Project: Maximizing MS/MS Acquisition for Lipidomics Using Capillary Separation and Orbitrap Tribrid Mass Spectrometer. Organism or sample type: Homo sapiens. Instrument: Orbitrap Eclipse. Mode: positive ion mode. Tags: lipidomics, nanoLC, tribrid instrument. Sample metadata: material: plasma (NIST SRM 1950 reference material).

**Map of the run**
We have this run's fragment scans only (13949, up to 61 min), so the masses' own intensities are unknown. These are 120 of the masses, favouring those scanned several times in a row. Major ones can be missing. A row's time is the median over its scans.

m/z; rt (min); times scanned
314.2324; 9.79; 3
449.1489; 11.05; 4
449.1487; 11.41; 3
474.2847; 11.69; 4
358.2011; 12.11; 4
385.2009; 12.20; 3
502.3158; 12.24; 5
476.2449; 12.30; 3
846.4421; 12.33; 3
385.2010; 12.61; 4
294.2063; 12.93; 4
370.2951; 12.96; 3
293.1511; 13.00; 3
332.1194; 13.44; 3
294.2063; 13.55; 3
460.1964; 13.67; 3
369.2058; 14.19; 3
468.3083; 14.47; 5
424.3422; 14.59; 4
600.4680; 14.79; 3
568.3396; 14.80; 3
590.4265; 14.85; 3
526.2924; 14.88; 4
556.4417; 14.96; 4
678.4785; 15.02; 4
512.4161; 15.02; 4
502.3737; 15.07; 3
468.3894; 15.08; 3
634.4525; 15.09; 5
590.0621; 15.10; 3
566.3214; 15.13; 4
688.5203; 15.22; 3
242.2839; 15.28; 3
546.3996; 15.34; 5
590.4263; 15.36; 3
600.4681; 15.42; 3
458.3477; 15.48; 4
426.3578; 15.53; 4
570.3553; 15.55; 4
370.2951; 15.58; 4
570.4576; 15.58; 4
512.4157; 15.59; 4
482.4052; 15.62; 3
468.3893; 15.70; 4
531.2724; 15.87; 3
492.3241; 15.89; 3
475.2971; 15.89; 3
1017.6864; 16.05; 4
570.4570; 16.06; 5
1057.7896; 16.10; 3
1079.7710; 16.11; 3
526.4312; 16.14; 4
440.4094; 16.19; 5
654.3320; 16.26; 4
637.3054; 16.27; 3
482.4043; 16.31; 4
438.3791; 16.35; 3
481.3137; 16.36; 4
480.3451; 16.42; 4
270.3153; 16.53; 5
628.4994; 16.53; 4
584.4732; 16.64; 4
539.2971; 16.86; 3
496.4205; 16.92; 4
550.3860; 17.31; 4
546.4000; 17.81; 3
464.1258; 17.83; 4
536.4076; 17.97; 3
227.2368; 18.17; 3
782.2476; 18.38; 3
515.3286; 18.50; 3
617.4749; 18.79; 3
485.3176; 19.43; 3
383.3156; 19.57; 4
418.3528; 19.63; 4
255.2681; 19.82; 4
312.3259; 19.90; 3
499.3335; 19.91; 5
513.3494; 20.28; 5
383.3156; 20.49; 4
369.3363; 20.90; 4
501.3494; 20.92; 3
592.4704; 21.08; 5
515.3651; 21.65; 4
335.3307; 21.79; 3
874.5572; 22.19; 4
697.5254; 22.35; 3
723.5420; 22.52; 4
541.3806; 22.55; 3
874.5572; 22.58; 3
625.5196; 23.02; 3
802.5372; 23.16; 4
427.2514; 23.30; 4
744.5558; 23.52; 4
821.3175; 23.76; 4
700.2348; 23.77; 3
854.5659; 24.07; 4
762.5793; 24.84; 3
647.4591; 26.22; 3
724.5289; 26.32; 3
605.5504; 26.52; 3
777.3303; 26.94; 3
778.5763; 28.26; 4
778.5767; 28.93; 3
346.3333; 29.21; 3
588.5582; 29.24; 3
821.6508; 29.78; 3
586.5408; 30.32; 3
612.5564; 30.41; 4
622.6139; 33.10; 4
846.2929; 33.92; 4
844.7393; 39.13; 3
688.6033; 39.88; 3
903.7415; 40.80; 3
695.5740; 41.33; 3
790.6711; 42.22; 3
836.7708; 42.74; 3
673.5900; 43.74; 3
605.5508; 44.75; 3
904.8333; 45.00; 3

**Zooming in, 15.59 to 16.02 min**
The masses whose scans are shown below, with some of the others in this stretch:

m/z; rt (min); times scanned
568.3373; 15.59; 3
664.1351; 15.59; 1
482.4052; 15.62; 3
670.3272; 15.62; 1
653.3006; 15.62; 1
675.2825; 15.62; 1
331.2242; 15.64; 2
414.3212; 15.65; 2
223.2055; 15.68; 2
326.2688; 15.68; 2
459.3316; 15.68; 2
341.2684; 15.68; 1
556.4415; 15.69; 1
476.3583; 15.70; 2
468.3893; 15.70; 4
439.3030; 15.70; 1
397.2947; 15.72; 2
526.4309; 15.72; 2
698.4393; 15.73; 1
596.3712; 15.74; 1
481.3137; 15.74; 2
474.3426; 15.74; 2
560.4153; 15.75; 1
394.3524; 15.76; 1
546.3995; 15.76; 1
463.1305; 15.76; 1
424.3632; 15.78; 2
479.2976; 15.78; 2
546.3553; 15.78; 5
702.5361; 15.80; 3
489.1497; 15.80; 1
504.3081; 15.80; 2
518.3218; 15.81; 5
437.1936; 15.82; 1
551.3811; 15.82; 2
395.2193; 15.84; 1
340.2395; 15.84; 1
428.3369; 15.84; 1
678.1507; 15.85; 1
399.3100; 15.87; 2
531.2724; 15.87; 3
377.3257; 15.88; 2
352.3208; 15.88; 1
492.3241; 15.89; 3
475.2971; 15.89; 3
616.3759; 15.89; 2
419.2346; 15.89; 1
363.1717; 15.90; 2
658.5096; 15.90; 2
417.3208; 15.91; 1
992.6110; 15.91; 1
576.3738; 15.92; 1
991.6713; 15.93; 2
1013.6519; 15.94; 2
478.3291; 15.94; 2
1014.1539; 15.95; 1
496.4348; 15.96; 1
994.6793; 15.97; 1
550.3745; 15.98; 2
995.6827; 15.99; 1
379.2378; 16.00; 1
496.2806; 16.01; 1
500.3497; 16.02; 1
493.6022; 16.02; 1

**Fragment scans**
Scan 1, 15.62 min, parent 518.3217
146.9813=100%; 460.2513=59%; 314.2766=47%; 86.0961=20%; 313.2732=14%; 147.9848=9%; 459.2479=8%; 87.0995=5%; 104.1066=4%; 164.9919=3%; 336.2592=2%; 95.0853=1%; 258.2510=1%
Ion formula C24H50NNaO7P+; adduct and structure open. Estimated probability 1.00. Class: Glycerophospholipids. Possibly formed in the source.

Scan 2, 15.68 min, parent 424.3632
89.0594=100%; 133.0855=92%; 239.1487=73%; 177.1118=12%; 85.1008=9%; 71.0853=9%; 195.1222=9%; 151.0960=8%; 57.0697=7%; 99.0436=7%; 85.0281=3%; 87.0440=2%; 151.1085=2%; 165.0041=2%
Assigned ions: 239.1487 C10H23O6+, 85.1008 C6H13+. [M+NH4]+ of C22H46O6; probably Laureth-5, CCCCCCCCCCCCOCCOCCOCCOCCOCCO or a near isomer. Estimated probability 0.77. Class: Organooxygen compounds.
Structure candidates for C22H46O6 [M+NH4]+, most likely first: Laureth-5, CCCCCCCCCCCCOCCOCCOCCOCCOCCO: 0.48; CCCCCCCCCCC(C)OCCOCCOCCOCCOCCO: 0.17; CCCCCCCCCC(CC)OCCOCCOCCOCCOCCO: 0.09; CCCCCCCC(CCCC)OCCOCCOCCOCCOCCO: 0.04; not listed: 0.22

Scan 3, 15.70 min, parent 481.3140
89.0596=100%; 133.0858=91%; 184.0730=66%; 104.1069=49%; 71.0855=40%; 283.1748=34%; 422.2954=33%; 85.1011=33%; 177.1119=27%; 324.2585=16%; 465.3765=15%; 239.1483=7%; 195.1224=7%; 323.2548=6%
Low-mass fragments fit 133.0858 C6H13O3+, 104.1069 C5H14NO+, 89.0596 C4H9O2+, 85.1011 C6H13+, 71.0855 C5H11+. Often a marker: 133.0858 (polyethylene glycol unit), 104.1069 (choline), 89.0596 (polyethylene glycol unit); isomers are possible. No confident formula. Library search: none.

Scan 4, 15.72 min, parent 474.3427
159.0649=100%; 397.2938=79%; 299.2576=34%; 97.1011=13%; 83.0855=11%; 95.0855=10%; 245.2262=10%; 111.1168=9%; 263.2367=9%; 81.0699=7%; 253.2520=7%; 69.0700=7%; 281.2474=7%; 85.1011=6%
Likely formula C25H44O7 ([M+NH4]+, ion C25H48NO7+). Estimated probability 0.97. Class: Glycerolipids.

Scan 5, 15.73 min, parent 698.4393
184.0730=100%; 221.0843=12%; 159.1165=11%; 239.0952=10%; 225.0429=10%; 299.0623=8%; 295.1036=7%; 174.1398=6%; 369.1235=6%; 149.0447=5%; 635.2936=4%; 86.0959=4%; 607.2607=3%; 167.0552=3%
Tentatively the lipid PS O-31:5 (C37H64NO9P, [M+H]+). Estimated probability 0.70.

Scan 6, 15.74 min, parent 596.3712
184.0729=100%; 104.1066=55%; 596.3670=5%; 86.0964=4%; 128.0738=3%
Lipid LPC 24:6 (C32H54NO7P, [M+H]+); chains and positions are not fixed. Estimated probability 0.99.

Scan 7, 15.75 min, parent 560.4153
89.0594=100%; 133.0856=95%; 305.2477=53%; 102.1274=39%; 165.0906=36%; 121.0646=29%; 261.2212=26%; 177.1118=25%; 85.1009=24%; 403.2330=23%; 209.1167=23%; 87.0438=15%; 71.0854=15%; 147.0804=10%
Assigned product ions: 305.2477 C20H33O2+, 165.0906 C10H13O2+. Ion formula C30H58NO8+; adduct and structure open. Estimated probability 0.99.

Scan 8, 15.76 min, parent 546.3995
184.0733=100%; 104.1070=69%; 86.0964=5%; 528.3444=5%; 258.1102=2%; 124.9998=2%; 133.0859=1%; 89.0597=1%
Low-mass fragments fit 104.1070 C5H14NO+, 86.0964 C5H12N+. Often a marker: 104.1070 (choline); isomers are possible. No confident formula. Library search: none.

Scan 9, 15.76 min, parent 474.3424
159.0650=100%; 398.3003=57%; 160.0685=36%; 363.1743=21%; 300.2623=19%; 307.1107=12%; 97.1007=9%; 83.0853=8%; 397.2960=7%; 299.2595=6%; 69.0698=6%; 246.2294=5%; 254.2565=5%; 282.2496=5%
Fragments: 159.0650 C7H11O4+, 97.1007 C7H13+. Best ion formula, uncertain: C25H48NO7+.

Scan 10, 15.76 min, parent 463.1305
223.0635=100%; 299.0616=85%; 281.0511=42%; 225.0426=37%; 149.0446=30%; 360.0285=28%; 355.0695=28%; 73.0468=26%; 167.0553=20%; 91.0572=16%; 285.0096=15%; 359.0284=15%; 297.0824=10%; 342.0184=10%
No confident formula. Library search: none.

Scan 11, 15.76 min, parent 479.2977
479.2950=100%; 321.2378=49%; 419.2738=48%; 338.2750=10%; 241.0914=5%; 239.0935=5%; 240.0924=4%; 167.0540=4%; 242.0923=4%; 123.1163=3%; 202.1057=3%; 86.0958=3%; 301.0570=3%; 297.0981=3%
Comes out with scan 4, and the two masses fit one molecule, C25H44O7, as [M+NH4]+ there and [M+Na]+ here. So this ion is probably C25H44NaO7+.

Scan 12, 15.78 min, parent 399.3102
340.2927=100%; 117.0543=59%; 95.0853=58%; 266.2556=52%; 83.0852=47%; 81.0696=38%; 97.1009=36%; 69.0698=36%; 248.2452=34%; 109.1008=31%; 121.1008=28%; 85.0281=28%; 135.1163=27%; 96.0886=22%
Ion formula C23H43O5+; adduct and structure open. Estimated probability 0.98. Class: Glycerolipids.

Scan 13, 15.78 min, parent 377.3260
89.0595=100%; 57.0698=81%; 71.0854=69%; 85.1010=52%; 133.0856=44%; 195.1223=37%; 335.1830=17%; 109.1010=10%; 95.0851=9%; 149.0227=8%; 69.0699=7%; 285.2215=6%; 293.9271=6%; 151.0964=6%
[M+H]+ of C21H44O5; a weak lead is 2-[2-[2-(2-tridecoxyethoxy)ethoxy]ethoxy]ethanol, CCCCCCCCCCCCCOCCOCCOCCOCCO or something close to it. Estimated probability 0.57. Class: Organooxygen compounds.

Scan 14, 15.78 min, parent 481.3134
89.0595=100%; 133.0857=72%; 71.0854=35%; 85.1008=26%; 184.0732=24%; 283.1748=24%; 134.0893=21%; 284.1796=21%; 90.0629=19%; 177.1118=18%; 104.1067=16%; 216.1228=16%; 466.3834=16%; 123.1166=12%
Low-mass fragments fit 133.0857 C6H13O3+, 104.1067 C5H14NO+, 89.0595 C4H9O2+, 85.1008 C6H13+, 71.0854 C5H11+. Often a marker: 133.0857 (polyethylene glycol unit), 104.1067 (choline), 89.0595 (polyethylene glycol unit); isomers are possible. No confident formula. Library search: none.

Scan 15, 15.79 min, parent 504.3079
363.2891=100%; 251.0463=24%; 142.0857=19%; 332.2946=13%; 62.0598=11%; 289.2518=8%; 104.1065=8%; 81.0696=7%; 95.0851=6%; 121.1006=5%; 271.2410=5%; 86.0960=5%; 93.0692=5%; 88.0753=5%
lysophosphatidylethanolamine; LPE 20:3; C25H46NO7P; [M+H]+.

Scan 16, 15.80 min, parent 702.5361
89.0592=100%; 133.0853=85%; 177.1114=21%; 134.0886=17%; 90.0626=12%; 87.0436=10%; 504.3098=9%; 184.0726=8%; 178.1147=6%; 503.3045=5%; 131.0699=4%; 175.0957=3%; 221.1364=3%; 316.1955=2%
Assigned ions: 177.1114 C8H17O4+, 133.0853 C6H13O3+, 89.0592 C4H9O2+. Best ion formula, uncertain: C35H76NO12+. Estimated probability 0.58.
Structure candidates for C35H72O12 [M+NH4]+, most likely first: CCCCCCCCCCCCCOCCOCCOCCOCCOCCOCCOCCOCCOCCOCCOCCO: 0.41; not listed: 0.59

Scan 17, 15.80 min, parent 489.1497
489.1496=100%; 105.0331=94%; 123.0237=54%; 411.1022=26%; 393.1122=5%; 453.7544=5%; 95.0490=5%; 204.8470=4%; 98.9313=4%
Losses from the precursor: C6H6 to 411.1022. Best ion formula, uncertain: C32H22FO4+. Estimated probability 0.57.

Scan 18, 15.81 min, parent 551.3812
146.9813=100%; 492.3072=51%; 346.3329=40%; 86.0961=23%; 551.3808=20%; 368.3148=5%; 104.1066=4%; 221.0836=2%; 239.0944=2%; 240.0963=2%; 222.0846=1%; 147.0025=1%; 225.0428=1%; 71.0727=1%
Losses from the precursor: C3H9N to 492.3072. Low-mass fragments fit 86.0961 C5H12N+. Often a marker: 86.0961 (leucine or isoleucine immonium); isomers are possible. No confident formula. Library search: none.

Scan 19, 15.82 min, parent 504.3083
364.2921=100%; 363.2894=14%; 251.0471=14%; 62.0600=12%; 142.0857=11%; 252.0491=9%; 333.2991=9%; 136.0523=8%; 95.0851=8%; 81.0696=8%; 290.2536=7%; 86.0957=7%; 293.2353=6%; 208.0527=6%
Losses from the precursor: C2H8NO4P to 363.2894. Assigned product ions: 363.2894 C23H39O3+, 251.0471 C12H12O4P+. Best ion formula, uncertain: C25H47NO7P+.

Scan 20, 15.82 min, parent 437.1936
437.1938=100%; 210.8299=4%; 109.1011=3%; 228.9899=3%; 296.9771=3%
Best ion formula, uncertain: C24H30NaO6+. A better scan would help confirm this.

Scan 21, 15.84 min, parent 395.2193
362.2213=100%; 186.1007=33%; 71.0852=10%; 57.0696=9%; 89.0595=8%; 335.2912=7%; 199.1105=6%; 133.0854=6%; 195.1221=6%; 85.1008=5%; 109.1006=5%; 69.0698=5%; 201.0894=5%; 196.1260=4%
Low-mass fragments fit 133.0854 C6H13O3+, 89.0595 C4H9O2+, 85.1008 C6H13+, 71.0852 C5H11+, 57.0696 C4H9+. No confident formula. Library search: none.

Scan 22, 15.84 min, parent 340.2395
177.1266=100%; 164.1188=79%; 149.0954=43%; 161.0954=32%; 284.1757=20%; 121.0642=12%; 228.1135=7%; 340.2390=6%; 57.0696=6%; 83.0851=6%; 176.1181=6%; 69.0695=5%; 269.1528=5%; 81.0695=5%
Putatively 2,2`-Methylenebis(6-tert-butyl-p-cresol) (C23H32O2, [M]+): Cc1cc(Cc2cc(C)cc(C(C)(C)C)c2O)c(O)c(C(C)(C)C)c1. Belongs to Benzenoids / Benzene and substituted derivatives.

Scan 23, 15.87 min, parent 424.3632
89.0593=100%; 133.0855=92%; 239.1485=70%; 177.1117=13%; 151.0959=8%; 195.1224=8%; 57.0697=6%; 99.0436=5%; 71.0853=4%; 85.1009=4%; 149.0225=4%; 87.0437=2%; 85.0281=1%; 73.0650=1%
[M+NH4]+ of C22H46O6; probably Laureth-5, CCCCCCCCCCCCOCCOCCOCCOCCOCCO or a near isomer. Estimated probability 0.77. Class: Organooxygen compounds.
Structure candidates for C22H46O6 [M+NH4]+, most likely first: Laureth-5, CCCCCCCCCCCCOCCOCCOCCOCCOCCO: 0.49; CCCCCCCCCCC(C)OCCOCCOCCOCCOCCO: 0.17; CCCCCCCCCC(CC)OCCOCCOCCOCCOCCO: 0.09; CCCCCCCC(CCCC)OCCOCCOCCOCCOCCO: 0.04; not listed: 0.21

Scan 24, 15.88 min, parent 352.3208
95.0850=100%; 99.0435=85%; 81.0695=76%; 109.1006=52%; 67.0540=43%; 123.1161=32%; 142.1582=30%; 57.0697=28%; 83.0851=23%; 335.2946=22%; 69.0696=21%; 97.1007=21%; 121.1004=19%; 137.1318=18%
Ion formula C22H42NO2+; adduct and structure open. Estimated probability 0.97.

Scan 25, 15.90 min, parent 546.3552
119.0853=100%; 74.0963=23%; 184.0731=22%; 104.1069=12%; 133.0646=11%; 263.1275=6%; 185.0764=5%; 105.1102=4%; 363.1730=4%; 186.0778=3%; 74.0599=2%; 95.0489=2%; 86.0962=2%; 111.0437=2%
Tentatively the lipid LPC 20:3 (C28H52NO7P, [M+H]+). A better scan would help confirm this. Estimated probability 0.64.

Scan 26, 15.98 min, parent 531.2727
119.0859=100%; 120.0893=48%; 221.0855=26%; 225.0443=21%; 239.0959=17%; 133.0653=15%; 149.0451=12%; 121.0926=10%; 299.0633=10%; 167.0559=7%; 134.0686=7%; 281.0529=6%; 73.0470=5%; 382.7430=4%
Low-mass fragments fit 167.0559 C6H7N4O2+, 149.0451 C6H5N4O+. No confident formula. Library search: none.

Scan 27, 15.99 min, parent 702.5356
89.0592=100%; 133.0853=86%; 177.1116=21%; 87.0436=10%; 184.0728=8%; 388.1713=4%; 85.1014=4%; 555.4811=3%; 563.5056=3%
Likely formula C35H72O12 ([M+NH4]+, ion C35H76NO12+). Estimated probability 0.84. Class: Organooxygen compounds.
Structure candidates for C35H72O12 [M+NH4]+, most likely first: CCCCCCCCCCCCCOCCOCCOCCOCCOCCOCCOCCOCCOCCOCCOCCO: 0.46; CC(C)CCCCCCCCCCOCCOCCOCCOCCOCCOCCOCCOCCOCCOCCOCCO: 0.04; not listed: 0.50

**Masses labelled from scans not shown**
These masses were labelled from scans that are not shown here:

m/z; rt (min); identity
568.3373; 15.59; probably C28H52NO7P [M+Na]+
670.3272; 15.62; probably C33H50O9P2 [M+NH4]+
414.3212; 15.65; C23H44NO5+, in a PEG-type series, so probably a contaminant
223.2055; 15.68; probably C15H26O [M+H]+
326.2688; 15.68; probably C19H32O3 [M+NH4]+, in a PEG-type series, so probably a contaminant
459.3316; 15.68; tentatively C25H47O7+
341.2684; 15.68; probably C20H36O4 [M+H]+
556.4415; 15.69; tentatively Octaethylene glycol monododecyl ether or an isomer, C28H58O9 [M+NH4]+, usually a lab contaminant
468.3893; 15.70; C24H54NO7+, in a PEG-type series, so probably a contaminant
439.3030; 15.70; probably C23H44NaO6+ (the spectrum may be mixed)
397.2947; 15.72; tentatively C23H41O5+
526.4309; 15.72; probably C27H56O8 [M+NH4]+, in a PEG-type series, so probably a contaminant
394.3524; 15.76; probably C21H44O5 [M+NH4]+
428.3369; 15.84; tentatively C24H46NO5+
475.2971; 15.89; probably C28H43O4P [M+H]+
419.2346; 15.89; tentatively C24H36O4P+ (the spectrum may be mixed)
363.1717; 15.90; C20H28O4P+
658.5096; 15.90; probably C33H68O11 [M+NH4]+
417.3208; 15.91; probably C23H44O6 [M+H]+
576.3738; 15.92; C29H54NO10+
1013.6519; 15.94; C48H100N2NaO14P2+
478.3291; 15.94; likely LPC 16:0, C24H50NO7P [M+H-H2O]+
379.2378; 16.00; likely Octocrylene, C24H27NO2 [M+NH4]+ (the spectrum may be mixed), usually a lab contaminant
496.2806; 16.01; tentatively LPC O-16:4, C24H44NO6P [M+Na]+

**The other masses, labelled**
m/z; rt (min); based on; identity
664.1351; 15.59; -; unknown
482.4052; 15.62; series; probably an ethoxylated polymer, in a series with steps of C2H4O
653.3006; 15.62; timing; probably [M+H]+ of the molecule that gives 670.3272 (C33H50O9P2)
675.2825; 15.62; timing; probably [M+Na]+ of the molecule that gives 670.3272 (C33H50O9P2)
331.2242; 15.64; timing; probably [M+Na]+ of the molecule that gives 326.2688 (C19H32O3), in a PEG-type series, so probably a contaminant
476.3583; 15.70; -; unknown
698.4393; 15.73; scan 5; tentatively PS O-31:5, C37H64NO9P [M+H]+
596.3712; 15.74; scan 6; LPC 24:6, C32H54NO7P [M+H]+
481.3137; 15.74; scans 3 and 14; unknown
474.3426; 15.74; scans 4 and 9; probably C25H44O7 [M+NH4]+
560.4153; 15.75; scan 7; C30H58NO8+
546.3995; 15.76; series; probably an ethoxylated polymer, in a series with steps of C2H4O
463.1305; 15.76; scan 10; unknown
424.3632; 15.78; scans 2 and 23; likely Laureth-5 or an isomer, C22H46O6 [M+NH4]+, usually a lab contaminant
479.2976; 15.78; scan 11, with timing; probably [M+Na]+ of the molecule that gives 474.3426 (C25H44O7)
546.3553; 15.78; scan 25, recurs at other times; tentatively LPC 20:3, C28H52NO7P [M+H]+ (perhaps background, or a peak's tail)
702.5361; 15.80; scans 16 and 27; probably C35H72O12 [M+NH4]+
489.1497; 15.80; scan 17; tentatively C32H22FO4+
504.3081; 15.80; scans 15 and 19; LPE 20:3, C25H46NO7P [M+H]+
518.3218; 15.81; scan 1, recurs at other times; C24H50NNaO7P+ (perhaps background, or a peak's tail)
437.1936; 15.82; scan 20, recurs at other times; tentatively C24H30NaO6+ (perhaps background, or a peak's tail)
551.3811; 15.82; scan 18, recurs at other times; unknown (perhaps background, or a peak's tail)
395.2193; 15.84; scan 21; unknown
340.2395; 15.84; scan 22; putatively 2,2`-Methylenebis(6-tert-butyl-p-cresol), C23H32O2 [M]+, usually a lab contaminant
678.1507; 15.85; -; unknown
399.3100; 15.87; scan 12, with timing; probably [M+H-H2O]+ of the molecule that gives 417.3208 (C23H44O6)
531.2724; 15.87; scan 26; unknown
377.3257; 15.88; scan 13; tentatively 2-[2-[2-(2-tridecoxyethoxy)ethoxy]ethoxy]ethanol or an isomer, C21H44O5 [M+H]+, usually a lab contaminant
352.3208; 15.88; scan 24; C22H42NO2+
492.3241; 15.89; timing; probably [M+NH4]+ of the molecule that gives 475.2971 (C28H43O4P)
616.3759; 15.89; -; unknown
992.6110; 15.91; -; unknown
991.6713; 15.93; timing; probably [2M+H]+ of the molecule that gives 478.3291 (likely LPC 16:0)
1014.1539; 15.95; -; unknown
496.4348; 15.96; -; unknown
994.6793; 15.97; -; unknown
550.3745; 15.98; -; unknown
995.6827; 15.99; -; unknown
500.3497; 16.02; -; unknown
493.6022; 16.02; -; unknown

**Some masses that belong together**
- At 15.62 min, 3 masses probably come from one molecule, C33H50O9P2: 670.3272 [M+NH4]+, 653.3006 [M+H]+ and 675.2825 [M+Na]+.
- At 15.68 min, 2 masses probably come from one molecule, C19H32O3, in a PEG-type series, so probably a contaminant: 326.2688 [M+NH4]+ and 331.2242 [M+Na]+.
- At 15.74 min, 2 masses probably come from one molecule, C25H44O7: 474.3426 [M+NH4]+ and 479.2976 [M+Na]+.
- At 15.89 min, 2 masses probably come from one molecule, C28H43O4P: 475.2971 [M+H]+ and 492.3241 [M+NH4]+.
- At 15.91 min, 2 masses probably come from one molecule, C23H44O6: 417.3208 [M+H]+ and 399.3100 [M+H-H2O]+.
- At 15.94 min, 2 masses probably come from one molecule, likely LPC 16:0 (C24H50NO7P): 478.3291 [M+H-H2O]+ and 991.6713 [2M+H]+.